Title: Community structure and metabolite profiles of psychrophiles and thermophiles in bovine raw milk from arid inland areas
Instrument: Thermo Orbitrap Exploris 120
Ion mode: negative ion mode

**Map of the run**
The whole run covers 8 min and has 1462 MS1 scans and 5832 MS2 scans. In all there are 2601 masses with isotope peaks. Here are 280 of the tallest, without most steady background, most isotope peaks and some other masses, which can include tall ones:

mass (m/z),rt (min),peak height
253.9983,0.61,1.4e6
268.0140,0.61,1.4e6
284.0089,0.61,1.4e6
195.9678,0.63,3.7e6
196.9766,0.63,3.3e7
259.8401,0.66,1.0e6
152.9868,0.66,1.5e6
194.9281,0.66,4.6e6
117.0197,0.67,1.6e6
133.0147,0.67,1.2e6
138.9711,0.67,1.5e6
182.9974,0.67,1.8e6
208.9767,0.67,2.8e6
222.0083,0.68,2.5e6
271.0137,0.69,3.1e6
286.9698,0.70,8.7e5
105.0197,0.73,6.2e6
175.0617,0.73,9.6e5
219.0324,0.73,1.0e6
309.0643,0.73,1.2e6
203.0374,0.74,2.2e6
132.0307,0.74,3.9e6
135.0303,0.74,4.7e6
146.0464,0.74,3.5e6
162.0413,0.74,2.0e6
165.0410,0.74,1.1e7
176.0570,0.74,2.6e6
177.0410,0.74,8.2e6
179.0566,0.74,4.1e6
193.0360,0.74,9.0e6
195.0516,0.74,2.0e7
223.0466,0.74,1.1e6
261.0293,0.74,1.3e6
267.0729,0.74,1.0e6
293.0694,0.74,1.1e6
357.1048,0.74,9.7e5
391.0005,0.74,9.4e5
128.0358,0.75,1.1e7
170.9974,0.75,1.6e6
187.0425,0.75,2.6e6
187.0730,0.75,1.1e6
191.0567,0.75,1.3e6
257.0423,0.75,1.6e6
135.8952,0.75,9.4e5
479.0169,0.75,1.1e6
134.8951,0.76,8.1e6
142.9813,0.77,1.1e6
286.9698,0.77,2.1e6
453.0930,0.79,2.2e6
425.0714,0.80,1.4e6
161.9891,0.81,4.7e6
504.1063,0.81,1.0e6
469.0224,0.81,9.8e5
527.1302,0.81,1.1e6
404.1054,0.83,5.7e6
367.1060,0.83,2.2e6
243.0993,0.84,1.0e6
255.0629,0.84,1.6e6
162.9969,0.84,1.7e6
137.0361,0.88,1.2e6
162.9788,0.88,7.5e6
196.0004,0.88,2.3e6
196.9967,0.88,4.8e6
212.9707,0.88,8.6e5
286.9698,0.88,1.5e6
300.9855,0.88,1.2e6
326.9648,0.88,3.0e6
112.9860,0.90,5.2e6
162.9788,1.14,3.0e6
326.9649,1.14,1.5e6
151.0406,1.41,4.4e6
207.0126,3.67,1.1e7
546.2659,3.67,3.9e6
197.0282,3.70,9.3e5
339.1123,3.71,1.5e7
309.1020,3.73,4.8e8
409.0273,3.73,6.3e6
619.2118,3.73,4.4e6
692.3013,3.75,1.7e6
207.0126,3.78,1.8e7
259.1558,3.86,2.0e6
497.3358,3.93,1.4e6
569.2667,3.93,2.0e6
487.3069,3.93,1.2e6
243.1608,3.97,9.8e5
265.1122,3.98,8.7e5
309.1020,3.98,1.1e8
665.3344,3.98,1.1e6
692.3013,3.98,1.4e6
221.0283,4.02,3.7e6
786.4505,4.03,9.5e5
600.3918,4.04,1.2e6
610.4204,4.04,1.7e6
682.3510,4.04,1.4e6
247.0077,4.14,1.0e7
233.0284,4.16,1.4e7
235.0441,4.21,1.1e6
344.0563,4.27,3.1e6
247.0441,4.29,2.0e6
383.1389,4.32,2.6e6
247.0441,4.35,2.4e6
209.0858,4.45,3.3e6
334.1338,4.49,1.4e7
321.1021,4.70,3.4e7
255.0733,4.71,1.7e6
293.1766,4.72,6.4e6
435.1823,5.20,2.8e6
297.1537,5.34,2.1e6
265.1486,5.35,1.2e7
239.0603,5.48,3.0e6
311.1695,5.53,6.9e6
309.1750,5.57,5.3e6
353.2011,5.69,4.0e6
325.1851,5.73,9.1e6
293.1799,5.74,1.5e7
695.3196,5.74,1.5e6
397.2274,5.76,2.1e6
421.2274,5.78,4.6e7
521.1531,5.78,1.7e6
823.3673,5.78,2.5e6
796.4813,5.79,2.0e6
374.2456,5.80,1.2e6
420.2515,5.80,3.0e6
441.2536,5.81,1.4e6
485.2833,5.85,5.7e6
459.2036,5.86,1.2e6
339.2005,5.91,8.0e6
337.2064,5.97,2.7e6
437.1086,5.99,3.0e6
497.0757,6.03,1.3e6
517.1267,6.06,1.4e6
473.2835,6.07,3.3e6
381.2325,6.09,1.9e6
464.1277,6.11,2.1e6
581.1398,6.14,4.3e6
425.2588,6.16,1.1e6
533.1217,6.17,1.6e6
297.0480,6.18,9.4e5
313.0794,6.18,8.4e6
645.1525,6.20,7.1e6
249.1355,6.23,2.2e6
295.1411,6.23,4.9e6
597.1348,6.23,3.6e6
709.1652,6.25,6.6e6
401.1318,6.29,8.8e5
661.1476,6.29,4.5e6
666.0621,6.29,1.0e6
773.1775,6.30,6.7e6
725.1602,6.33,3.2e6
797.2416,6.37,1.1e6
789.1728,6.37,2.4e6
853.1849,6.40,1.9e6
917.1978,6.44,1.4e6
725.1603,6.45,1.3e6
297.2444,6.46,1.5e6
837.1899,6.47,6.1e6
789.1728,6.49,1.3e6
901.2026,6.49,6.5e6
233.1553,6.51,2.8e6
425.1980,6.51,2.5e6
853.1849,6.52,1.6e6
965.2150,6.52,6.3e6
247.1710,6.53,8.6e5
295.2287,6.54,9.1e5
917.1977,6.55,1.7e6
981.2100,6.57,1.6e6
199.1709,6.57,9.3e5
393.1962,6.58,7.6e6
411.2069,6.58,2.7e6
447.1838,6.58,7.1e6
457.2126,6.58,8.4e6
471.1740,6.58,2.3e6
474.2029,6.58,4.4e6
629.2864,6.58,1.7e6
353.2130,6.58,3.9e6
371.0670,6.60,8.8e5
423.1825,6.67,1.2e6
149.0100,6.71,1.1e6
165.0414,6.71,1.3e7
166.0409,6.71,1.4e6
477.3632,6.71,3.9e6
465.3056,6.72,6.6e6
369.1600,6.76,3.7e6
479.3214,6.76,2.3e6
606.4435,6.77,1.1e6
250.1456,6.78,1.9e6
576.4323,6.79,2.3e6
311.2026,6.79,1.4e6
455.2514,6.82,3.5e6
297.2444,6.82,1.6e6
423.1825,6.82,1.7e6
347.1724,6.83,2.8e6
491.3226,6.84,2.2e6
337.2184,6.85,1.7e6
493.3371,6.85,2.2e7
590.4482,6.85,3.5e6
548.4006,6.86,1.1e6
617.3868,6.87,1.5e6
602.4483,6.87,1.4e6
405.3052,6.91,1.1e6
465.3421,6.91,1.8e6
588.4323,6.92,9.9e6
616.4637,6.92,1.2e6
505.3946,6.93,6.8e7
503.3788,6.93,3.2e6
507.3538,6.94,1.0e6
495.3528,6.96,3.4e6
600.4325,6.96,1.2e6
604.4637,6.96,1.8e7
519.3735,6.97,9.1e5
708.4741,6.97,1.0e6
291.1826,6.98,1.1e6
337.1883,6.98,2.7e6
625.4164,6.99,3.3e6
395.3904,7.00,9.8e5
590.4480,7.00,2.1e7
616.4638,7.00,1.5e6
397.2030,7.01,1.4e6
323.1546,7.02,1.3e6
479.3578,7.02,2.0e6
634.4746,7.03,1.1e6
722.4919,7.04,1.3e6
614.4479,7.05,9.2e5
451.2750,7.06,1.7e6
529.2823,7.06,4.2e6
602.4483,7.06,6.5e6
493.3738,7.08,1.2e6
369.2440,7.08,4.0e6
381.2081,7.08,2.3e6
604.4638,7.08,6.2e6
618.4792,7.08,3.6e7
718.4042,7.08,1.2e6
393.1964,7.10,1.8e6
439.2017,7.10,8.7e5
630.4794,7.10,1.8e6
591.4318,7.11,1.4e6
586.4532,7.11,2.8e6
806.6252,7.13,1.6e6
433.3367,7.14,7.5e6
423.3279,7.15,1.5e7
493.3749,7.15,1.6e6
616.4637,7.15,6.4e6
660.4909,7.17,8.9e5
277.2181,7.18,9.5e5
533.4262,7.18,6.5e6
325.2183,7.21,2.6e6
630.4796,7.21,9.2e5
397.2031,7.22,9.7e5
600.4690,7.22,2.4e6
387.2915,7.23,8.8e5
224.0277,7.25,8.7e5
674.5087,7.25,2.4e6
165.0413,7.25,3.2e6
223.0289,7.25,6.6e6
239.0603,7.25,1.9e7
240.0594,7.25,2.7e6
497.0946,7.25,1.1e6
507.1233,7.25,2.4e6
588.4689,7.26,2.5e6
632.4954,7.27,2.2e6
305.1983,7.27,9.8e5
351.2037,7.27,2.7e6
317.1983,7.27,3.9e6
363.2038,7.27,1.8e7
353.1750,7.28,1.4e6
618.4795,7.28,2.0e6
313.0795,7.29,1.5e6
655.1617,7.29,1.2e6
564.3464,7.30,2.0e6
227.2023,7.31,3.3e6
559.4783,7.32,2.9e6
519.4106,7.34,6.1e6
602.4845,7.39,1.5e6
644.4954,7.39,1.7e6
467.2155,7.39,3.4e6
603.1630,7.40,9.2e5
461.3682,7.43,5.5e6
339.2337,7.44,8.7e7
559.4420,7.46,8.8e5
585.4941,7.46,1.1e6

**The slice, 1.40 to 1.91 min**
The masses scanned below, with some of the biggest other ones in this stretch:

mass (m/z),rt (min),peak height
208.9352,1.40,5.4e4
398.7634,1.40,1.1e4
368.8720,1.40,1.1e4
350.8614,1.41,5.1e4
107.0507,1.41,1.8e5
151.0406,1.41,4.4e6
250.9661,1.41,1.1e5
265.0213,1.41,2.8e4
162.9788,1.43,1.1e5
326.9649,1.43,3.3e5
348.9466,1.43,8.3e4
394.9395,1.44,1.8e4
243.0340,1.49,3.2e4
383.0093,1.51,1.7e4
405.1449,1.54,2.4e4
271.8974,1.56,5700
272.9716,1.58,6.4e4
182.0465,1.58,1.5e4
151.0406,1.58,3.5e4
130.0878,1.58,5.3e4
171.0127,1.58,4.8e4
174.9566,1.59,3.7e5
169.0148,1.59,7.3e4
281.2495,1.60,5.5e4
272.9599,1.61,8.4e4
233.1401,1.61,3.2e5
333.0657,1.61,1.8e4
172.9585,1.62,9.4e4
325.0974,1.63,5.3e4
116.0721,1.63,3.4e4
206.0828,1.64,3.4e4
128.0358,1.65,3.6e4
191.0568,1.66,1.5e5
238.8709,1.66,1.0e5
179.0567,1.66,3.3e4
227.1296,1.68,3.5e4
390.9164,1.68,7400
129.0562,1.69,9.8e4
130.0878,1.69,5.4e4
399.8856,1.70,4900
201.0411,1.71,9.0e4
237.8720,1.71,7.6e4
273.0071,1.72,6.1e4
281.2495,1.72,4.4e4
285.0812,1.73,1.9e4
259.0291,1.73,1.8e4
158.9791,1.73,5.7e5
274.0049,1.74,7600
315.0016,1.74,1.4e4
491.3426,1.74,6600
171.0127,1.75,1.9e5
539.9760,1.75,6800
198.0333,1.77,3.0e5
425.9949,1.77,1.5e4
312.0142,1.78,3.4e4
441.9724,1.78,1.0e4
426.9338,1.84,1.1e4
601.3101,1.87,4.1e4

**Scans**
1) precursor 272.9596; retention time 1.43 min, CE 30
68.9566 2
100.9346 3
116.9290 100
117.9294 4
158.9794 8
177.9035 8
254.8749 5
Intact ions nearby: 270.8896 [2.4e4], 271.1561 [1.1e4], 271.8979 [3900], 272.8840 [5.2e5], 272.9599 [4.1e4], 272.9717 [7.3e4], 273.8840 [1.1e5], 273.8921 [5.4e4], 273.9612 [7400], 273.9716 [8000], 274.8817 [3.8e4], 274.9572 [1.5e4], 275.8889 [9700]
Reads as inorganic or metal-containing ion. Confidence 0.80. The spectrum may be mixed.

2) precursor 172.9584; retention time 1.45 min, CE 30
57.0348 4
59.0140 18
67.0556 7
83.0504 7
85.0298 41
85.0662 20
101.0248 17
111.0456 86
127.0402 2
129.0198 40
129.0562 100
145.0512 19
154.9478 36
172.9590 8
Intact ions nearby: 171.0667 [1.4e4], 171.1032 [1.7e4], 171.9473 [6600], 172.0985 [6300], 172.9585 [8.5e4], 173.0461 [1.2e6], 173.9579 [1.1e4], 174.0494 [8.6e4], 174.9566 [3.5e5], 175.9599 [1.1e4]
Neutral losses: H2O to 154.9478. No formula scored well. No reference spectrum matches. The spectrum may be mixed.

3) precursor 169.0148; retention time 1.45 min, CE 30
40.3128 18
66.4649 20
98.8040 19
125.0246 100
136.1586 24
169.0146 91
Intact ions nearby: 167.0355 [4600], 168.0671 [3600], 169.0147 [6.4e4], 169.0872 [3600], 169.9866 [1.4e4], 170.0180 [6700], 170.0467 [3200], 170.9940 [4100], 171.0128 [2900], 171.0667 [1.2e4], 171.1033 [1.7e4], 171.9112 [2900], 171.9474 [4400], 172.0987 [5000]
Ion C7H5O5-, likely [M-H]- of C7H6O5; structure open. Confidence 0.96.
Candidates for C7H6O5 [M-H]-, with the chance of each: 0.15 Phloroglucinol carboxylic acid, O=C(O)c1c(O)cc(O)cc1O; 0.13 Gallic acid, O=C(O)c1cc(O)c(O)c(O)c1; 0.03 5-hydroxy-2-methyl-4-oxopyran-3-carboxylic acid, Cc1occ(O)c(=O)c1C(=O)O; 0.69 not listed
Fragment ions: 125.0246 C6H5O3- (CO2 lost); 169.0146 C7H5O5- (precursor)

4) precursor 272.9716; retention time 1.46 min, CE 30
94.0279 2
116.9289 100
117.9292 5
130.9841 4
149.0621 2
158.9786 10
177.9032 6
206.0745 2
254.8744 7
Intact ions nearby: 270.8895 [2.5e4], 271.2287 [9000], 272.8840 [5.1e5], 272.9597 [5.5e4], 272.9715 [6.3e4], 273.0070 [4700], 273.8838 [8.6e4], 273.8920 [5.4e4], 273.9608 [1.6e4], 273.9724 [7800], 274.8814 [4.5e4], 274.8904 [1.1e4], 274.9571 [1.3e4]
Reads as inorganic or metal-containing ion. Confidence 0.80. The spectrum may be mixed.

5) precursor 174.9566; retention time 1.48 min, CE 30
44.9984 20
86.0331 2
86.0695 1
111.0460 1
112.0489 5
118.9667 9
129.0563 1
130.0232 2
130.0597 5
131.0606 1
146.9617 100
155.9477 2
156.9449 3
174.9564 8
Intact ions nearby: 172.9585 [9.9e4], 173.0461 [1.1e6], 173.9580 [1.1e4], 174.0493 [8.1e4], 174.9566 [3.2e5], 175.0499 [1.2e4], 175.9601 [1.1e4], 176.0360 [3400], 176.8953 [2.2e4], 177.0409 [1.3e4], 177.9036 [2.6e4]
Reads as inorganic or metal-containing ion. This scan alone may not settle the call. Confidence 0.78.

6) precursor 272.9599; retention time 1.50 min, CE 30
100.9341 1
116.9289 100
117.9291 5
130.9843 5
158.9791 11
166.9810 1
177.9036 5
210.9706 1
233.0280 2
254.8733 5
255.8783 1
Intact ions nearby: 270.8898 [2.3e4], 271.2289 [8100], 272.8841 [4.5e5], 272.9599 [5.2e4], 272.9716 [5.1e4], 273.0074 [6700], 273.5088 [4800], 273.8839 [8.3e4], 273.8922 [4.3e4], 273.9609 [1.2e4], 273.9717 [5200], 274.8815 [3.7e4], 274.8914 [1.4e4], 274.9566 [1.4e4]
Reads as inorganic or metal-containing ion. Confidence 0.80. The spectrum may be mixed.

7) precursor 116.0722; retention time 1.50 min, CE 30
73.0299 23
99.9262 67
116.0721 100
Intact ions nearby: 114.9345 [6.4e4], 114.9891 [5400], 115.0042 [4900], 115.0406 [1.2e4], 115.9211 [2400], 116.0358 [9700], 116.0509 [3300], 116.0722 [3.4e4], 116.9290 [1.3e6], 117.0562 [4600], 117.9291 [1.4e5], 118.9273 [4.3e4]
Ion formula C5H10NO2-; adduct and structure open.

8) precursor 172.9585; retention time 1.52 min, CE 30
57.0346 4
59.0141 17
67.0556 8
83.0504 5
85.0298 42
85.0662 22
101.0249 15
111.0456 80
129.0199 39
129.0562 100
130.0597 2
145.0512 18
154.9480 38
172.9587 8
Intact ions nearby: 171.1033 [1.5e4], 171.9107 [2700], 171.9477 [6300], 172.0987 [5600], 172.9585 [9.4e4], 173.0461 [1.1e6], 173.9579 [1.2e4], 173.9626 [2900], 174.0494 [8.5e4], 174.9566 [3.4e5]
Neutral losses: H2O to 154.9480. No formula scored well. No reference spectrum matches. The spectrum may be mixed.

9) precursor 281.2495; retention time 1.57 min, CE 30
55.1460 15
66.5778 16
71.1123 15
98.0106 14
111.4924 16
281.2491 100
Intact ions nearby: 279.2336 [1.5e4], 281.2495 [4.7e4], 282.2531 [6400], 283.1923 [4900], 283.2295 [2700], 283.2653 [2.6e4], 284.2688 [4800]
Tentative composition C18H33O2-. This scan alone may not settle the call.

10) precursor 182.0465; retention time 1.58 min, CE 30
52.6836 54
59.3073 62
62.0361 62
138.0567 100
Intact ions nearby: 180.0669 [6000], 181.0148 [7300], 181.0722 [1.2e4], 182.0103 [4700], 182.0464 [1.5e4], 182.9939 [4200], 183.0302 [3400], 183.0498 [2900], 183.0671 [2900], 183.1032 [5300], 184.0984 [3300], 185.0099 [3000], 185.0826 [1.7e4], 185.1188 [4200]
Ion formula C8H8NO4-; adduct and structure open. This scan alone may not settle the call.

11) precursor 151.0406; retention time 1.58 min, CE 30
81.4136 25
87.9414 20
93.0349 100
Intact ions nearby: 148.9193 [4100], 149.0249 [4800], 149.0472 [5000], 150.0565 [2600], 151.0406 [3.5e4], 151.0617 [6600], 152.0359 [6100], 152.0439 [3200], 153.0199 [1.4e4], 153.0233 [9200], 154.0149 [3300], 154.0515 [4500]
Tentatively Phenoxyacetic acid, O=C(O)COc1ccccc1 (C8H8O3, [M-H]-). Confidence 0.59. Likely class: Benzene and substituted derivatives. This scan alone may not settle the call.
Candidates for C8H8O3 [M-H]-, with the chance of each: 0.59 Phenoxyacetic acid, O=C(O)COc1ccccc1; 0.04 2,4'-dihydroxyacetophenone, O=C(CO)c1ccc(O)cc1; 0.37 not listed
Fragment ions: 93.0349 C6H5O- (C2H2O2 lost)

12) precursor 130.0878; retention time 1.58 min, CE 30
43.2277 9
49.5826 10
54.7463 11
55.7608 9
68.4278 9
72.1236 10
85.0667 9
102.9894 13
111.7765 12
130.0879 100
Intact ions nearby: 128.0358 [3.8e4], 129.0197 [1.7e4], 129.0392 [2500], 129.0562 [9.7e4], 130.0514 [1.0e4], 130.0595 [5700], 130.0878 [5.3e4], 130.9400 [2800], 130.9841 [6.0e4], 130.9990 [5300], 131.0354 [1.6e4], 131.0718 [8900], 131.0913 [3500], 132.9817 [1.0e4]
Ion formula C6H12NO2-; adduct and structure open. This scan alone may not settle the call.

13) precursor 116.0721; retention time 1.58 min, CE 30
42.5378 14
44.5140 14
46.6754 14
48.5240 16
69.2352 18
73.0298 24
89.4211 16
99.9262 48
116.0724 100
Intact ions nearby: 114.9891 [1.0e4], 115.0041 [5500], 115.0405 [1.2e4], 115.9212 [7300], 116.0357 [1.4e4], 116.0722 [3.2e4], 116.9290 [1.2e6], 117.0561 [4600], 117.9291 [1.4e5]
Ion formula C5H10NO2-; adduct and structure open. This scan alone may not settle the call. Much of the strong signal is not assigned to this ion.

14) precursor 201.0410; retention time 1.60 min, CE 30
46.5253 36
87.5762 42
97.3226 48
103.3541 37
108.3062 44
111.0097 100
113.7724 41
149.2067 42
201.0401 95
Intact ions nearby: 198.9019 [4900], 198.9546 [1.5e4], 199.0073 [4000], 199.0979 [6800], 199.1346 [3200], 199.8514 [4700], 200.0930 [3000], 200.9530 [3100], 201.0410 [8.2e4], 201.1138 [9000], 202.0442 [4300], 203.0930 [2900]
Ion formula C8H9O6-; adduct and structure open. This scan alone may not settle the call. Much of the strong signal is not assigned to this ion.

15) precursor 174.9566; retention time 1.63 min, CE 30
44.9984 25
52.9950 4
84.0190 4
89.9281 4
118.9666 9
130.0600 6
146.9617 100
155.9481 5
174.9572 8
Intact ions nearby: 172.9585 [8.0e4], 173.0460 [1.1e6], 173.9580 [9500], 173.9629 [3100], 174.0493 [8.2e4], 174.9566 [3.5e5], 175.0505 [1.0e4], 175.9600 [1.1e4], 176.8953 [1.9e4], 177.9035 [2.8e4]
Reads as inorganic or metal-containing ion. This scan alone may not settle the call. Confidence 0.78.

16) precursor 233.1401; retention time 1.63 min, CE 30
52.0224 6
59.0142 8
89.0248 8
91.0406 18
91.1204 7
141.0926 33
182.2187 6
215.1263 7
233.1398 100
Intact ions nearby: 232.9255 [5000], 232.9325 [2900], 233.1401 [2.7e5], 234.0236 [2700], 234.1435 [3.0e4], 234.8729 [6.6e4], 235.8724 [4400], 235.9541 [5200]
Ion formula C11H21O5-; adduct and structure open. Confidence 0.97.
Fragment ions: 59.0142 C2H3O2-; 89.0248 C3H5O3-; 91.0406 C3H7O3-; 141.0926 C8H13O2- (C3H8O3 lost); 233.1398 C11H21O5- (precursor)

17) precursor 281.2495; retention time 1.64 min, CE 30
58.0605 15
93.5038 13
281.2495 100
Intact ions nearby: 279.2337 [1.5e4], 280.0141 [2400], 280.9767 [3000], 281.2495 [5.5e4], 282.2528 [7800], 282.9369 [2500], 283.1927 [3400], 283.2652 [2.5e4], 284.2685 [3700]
Ion formula C18H33O2-; adduct and structure open. This scan alone may not settle the call.

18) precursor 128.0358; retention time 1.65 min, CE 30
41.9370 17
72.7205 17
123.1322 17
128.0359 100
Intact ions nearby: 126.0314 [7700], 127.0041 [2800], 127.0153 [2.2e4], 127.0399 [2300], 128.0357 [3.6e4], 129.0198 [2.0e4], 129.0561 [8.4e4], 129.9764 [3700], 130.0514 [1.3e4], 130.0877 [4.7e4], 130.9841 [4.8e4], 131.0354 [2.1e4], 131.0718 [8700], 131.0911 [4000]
Ion formula C5H6NO3-; adduct and structure open. This scan alone may not settle the call.

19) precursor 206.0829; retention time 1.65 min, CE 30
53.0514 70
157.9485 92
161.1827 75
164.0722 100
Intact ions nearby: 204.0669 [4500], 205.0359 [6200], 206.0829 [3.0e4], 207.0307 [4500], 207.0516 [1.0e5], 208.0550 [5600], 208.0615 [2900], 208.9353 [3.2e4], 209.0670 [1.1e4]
Ion C11H12NO3-, likely [M-H]- of C11H13NO3; structure open. Much of the strong signal is not assigned to this ion.

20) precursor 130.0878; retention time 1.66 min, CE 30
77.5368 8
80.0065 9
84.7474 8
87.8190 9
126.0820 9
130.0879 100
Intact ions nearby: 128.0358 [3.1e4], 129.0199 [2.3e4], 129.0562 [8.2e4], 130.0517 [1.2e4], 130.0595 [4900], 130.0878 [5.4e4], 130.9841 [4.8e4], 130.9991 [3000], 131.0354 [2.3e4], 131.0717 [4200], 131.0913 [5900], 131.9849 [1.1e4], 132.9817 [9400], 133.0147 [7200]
Ion formula C6H12NO2-; adduct and structure open. This scan alone may not settle the call.

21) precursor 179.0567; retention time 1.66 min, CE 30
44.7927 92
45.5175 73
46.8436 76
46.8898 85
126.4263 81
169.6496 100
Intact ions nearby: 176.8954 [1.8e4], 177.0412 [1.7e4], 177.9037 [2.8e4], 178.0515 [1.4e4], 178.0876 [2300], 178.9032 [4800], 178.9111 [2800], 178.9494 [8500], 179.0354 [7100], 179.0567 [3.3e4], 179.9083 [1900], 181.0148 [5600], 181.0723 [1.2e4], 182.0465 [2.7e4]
Tentative composition C6H11O6-. This scan alone may not settle the call. Much of the strong signal is not assigned to this ion.

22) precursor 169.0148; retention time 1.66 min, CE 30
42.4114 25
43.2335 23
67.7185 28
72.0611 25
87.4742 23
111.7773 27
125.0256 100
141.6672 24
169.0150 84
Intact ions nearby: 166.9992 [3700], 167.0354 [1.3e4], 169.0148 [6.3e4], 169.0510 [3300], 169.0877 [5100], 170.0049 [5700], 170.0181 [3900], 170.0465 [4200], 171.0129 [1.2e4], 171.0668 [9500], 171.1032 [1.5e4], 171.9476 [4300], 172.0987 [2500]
Ion C7H5O5-, likely [M-H]- of C7H6O5; structure open.

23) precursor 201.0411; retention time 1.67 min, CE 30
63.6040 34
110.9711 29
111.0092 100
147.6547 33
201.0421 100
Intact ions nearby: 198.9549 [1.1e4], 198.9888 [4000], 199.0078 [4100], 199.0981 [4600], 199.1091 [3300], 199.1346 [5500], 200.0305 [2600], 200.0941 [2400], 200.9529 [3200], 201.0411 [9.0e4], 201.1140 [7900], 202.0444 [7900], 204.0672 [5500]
Ion formula C8H9O6-; adduct and structure open. This scan alone may not settle the call. Confidence 0.97.
Fragment ions: 111.0092 C5H3O3- (C3H6O3 lost); 201.0421 C8H9O6- (precursor)

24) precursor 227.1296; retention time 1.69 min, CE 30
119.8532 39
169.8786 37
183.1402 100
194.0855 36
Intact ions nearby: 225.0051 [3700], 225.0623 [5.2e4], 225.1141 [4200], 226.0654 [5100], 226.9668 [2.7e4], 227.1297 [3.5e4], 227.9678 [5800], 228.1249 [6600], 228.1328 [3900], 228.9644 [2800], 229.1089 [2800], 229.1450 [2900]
Ion C12H19O4-, likely [M-H]- of C12H20O4; structure open. Much of the strong signal is not assigned to this ion.

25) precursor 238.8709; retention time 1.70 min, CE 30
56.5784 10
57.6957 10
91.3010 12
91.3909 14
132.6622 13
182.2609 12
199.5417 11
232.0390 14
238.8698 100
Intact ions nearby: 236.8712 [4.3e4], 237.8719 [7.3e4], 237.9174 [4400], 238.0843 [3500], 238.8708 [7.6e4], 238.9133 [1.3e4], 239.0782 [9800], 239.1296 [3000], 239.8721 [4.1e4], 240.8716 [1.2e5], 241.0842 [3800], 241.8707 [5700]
Reads as inorganic or metal-containing ion. This scan alone may not settle the call. Confidence 0.78.

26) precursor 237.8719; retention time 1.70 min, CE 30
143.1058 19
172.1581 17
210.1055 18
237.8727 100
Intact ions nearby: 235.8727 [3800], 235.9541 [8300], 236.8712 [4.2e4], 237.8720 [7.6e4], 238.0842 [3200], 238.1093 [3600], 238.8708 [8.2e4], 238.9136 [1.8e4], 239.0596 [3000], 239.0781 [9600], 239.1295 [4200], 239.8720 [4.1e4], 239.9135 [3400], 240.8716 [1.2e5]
Reads as inorganic or metal-containing ion. This scan alone may not settle the call. Confidence 0.78.

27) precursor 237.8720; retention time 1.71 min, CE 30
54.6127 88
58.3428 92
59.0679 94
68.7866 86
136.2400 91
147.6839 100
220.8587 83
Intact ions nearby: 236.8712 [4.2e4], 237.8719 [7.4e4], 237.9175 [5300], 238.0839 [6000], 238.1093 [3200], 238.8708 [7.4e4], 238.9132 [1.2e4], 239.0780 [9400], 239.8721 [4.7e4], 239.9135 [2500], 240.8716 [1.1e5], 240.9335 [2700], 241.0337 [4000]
Reads as inorganic or metal-containing ion. This scan alone may not settle the call. Confidence 0.78.

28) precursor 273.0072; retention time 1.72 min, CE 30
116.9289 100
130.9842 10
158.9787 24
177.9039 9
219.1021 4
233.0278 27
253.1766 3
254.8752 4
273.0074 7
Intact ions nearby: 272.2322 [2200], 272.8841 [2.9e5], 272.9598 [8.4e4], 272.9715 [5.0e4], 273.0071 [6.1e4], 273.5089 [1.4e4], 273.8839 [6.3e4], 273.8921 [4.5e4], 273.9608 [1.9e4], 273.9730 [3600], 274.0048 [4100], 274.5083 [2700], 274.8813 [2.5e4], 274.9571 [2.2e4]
Reads as inorganic or metal-containing ion. Confidence 0.80. The spectrum may be mixed.

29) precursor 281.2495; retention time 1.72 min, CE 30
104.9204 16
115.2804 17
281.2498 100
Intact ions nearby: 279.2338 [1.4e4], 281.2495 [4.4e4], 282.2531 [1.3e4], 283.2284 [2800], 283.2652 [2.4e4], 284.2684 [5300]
Ion formula C18H33O2-; adduct and structure open. This scan alone may not settle the call.

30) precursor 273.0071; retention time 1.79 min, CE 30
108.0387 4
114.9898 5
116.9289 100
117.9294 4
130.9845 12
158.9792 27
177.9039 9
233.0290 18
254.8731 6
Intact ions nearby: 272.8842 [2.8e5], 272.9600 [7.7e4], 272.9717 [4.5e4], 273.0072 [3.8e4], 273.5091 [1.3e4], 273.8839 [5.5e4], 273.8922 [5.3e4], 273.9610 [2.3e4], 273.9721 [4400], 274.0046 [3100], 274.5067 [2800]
Reads as inorganic or metal-containing ion. Confidence 0.80. The spectrum may be mixed.

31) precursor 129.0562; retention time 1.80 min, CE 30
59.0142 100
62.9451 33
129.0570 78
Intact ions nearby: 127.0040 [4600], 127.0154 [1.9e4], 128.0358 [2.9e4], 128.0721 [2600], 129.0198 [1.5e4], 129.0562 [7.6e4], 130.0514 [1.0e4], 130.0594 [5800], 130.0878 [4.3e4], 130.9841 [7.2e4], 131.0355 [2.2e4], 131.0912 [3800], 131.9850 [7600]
Ion formula C6H9O3-; adduct and structure open. This scan alone may not settle the call. Confidence 0.96.
Fragment ions: 59.0142 C2H3O2- (C4H6O lost); 129.0570 C6H9O3- (precursor)

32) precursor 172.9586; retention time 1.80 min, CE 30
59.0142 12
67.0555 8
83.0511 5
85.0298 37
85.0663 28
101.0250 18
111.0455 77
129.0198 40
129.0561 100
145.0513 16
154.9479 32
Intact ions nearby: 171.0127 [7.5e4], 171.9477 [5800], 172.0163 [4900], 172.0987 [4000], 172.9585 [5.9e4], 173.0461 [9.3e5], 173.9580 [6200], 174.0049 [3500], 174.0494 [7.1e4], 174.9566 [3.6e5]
Neutral losses: H2O to 154.9479. No formula scored well. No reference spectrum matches. The spectrum may be mixed.

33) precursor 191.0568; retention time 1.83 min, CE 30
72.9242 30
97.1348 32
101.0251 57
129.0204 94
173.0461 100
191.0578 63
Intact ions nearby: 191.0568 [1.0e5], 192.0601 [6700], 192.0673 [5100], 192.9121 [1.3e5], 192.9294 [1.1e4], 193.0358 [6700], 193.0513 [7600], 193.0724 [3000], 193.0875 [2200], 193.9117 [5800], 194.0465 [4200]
Ion formula C7H11O6-; adduct and structure open. Confidence 0.99.
Fragment ions: 101.0251 C4H5O3- (C3H6O3 lost); 129.0204 C5H5O4- (C2H6O2 lost); 173.0461 C7H9O5- (H2O lost); 191.0578 C7H11O6- (precursor)

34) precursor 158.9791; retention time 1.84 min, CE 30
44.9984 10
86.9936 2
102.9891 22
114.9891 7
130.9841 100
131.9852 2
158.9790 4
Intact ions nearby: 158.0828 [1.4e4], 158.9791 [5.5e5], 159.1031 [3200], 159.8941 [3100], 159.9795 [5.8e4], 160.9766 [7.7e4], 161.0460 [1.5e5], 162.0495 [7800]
Probably not a sample metabolite as such: magnesium adduct ion, MgC3H3O6-. Confidence 0.86.

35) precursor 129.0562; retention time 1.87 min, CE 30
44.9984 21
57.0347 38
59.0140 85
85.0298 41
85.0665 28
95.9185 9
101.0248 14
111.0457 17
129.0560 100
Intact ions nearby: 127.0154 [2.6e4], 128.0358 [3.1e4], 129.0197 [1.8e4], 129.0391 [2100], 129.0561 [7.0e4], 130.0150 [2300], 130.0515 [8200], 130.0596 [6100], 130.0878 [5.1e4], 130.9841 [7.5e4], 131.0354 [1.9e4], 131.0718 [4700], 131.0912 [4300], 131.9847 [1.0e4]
Ion formula C6H9O3-; adduct and structure open. Confidence 1.00.
Fragment ions: 44.9984 CHO2- (C5H8O lost); 57.0347 C3H5O- (C3H4O2 lost); 59.0140 C2H3O2- (C4H6O lost); 85.0298 C4H5O2- (C2H4O lost); 85.0665 C5H9O- (CO2 lost); 101.0248 C4H5O3- (C2H4 lost); 111.0457 C6H7O2- (H2O lost); 129.0560 C6H9O3- (precursor)

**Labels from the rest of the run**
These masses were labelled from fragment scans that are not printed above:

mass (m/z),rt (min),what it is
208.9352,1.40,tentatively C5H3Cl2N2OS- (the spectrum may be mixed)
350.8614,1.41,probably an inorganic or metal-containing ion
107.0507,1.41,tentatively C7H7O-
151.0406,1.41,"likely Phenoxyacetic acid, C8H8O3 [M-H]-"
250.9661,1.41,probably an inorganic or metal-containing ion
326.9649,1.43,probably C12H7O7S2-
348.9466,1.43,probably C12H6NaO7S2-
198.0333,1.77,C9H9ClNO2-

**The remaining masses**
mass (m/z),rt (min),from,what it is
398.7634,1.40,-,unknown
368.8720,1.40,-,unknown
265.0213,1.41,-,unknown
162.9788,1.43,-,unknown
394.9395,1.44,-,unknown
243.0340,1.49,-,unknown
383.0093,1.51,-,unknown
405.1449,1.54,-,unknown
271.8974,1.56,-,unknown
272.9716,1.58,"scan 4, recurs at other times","probably an inorganic or metal-containing ion (perhaps background, or a peak's tail)"
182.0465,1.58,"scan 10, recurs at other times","probably C8H8NO4- (perhaps background, or a peak's tail)"
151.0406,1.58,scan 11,"tentatively Phenoxyacetic acid, C8H8O3 [M-H]-"
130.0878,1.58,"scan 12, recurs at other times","probably C6H12NO2- (perhaps background, or a peak's tail)"
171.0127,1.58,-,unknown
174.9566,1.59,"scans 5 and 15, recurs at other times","probably an inorganic or metal-containing ion (perhaps background, or a peak's tail)"
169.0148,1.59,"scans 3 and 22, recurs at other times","probably C7H6O5 [M-H]- (perhaps background, or a peak's tail)"
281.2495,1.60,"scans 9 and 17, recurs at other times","tentatively C18H33O2- (perhaps background, or a peak's tail)"
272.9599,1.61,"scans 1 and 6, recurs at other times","probably an inorganic or metal-containing ion (perhaps background, or a peak's tail)"
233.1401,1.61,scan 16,C11H21O5-
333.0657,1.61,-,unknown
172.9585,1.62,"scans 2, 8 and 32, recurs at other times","unknown (perhaps background, or a peak's tail)"
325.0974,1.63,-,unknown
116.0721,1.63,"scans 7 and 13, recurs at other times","probably C5H10NO2- (perhaps background, or a peak's tail)"
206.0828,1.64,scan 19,probably C11H13NO3 [M-H]- (the spectrum may be mixed)
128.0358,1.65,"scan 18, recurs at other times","probably C5H6NO3- (perhaps background, or a peak's tail)"
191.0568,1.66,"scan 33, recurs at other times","C7H11O6- (perhaps background, or a peak's tail)"
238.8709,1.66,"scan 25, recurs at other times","probably an inorganic or metal-containing ion (perhaps background, or a peak's tail)"
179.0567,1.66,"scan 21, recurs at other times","tentatively C6H11O6- (the spectrum may be mixed) (perhaps background, or a peak's tail)"
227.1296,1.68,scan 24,probably C12H20O4 [M-H]- (the spectrum may be mixed)
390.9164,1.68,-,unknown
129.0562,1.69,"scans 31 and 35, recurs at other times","probably C6H9O3- (perhaps background, or a peak's tail)"
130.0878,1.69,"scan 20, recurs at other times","probably C6H12NO2- (perhaps background, or a peak's tail)"
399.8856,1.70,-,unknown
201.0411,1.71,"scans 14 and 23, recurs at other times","probably C8H9O6- (the spectrum may be mixed) (perhaps background, or a peak's tail)"
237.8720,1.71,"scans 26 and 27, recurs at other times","probably an inorganic or metal-containing ion (perhaps background, or a peak's tail)"
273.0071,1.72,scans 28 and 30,probably an inorganic or metal-containing ion
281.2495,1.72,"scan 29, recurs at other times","probably C18H33O2- (perhaps background, or a peak's tail)"
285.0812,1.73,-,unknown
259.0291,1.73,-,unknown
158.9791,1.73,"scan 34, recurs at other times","probably a magnesium adduct ion (perhaps background, or a peak's tail)"
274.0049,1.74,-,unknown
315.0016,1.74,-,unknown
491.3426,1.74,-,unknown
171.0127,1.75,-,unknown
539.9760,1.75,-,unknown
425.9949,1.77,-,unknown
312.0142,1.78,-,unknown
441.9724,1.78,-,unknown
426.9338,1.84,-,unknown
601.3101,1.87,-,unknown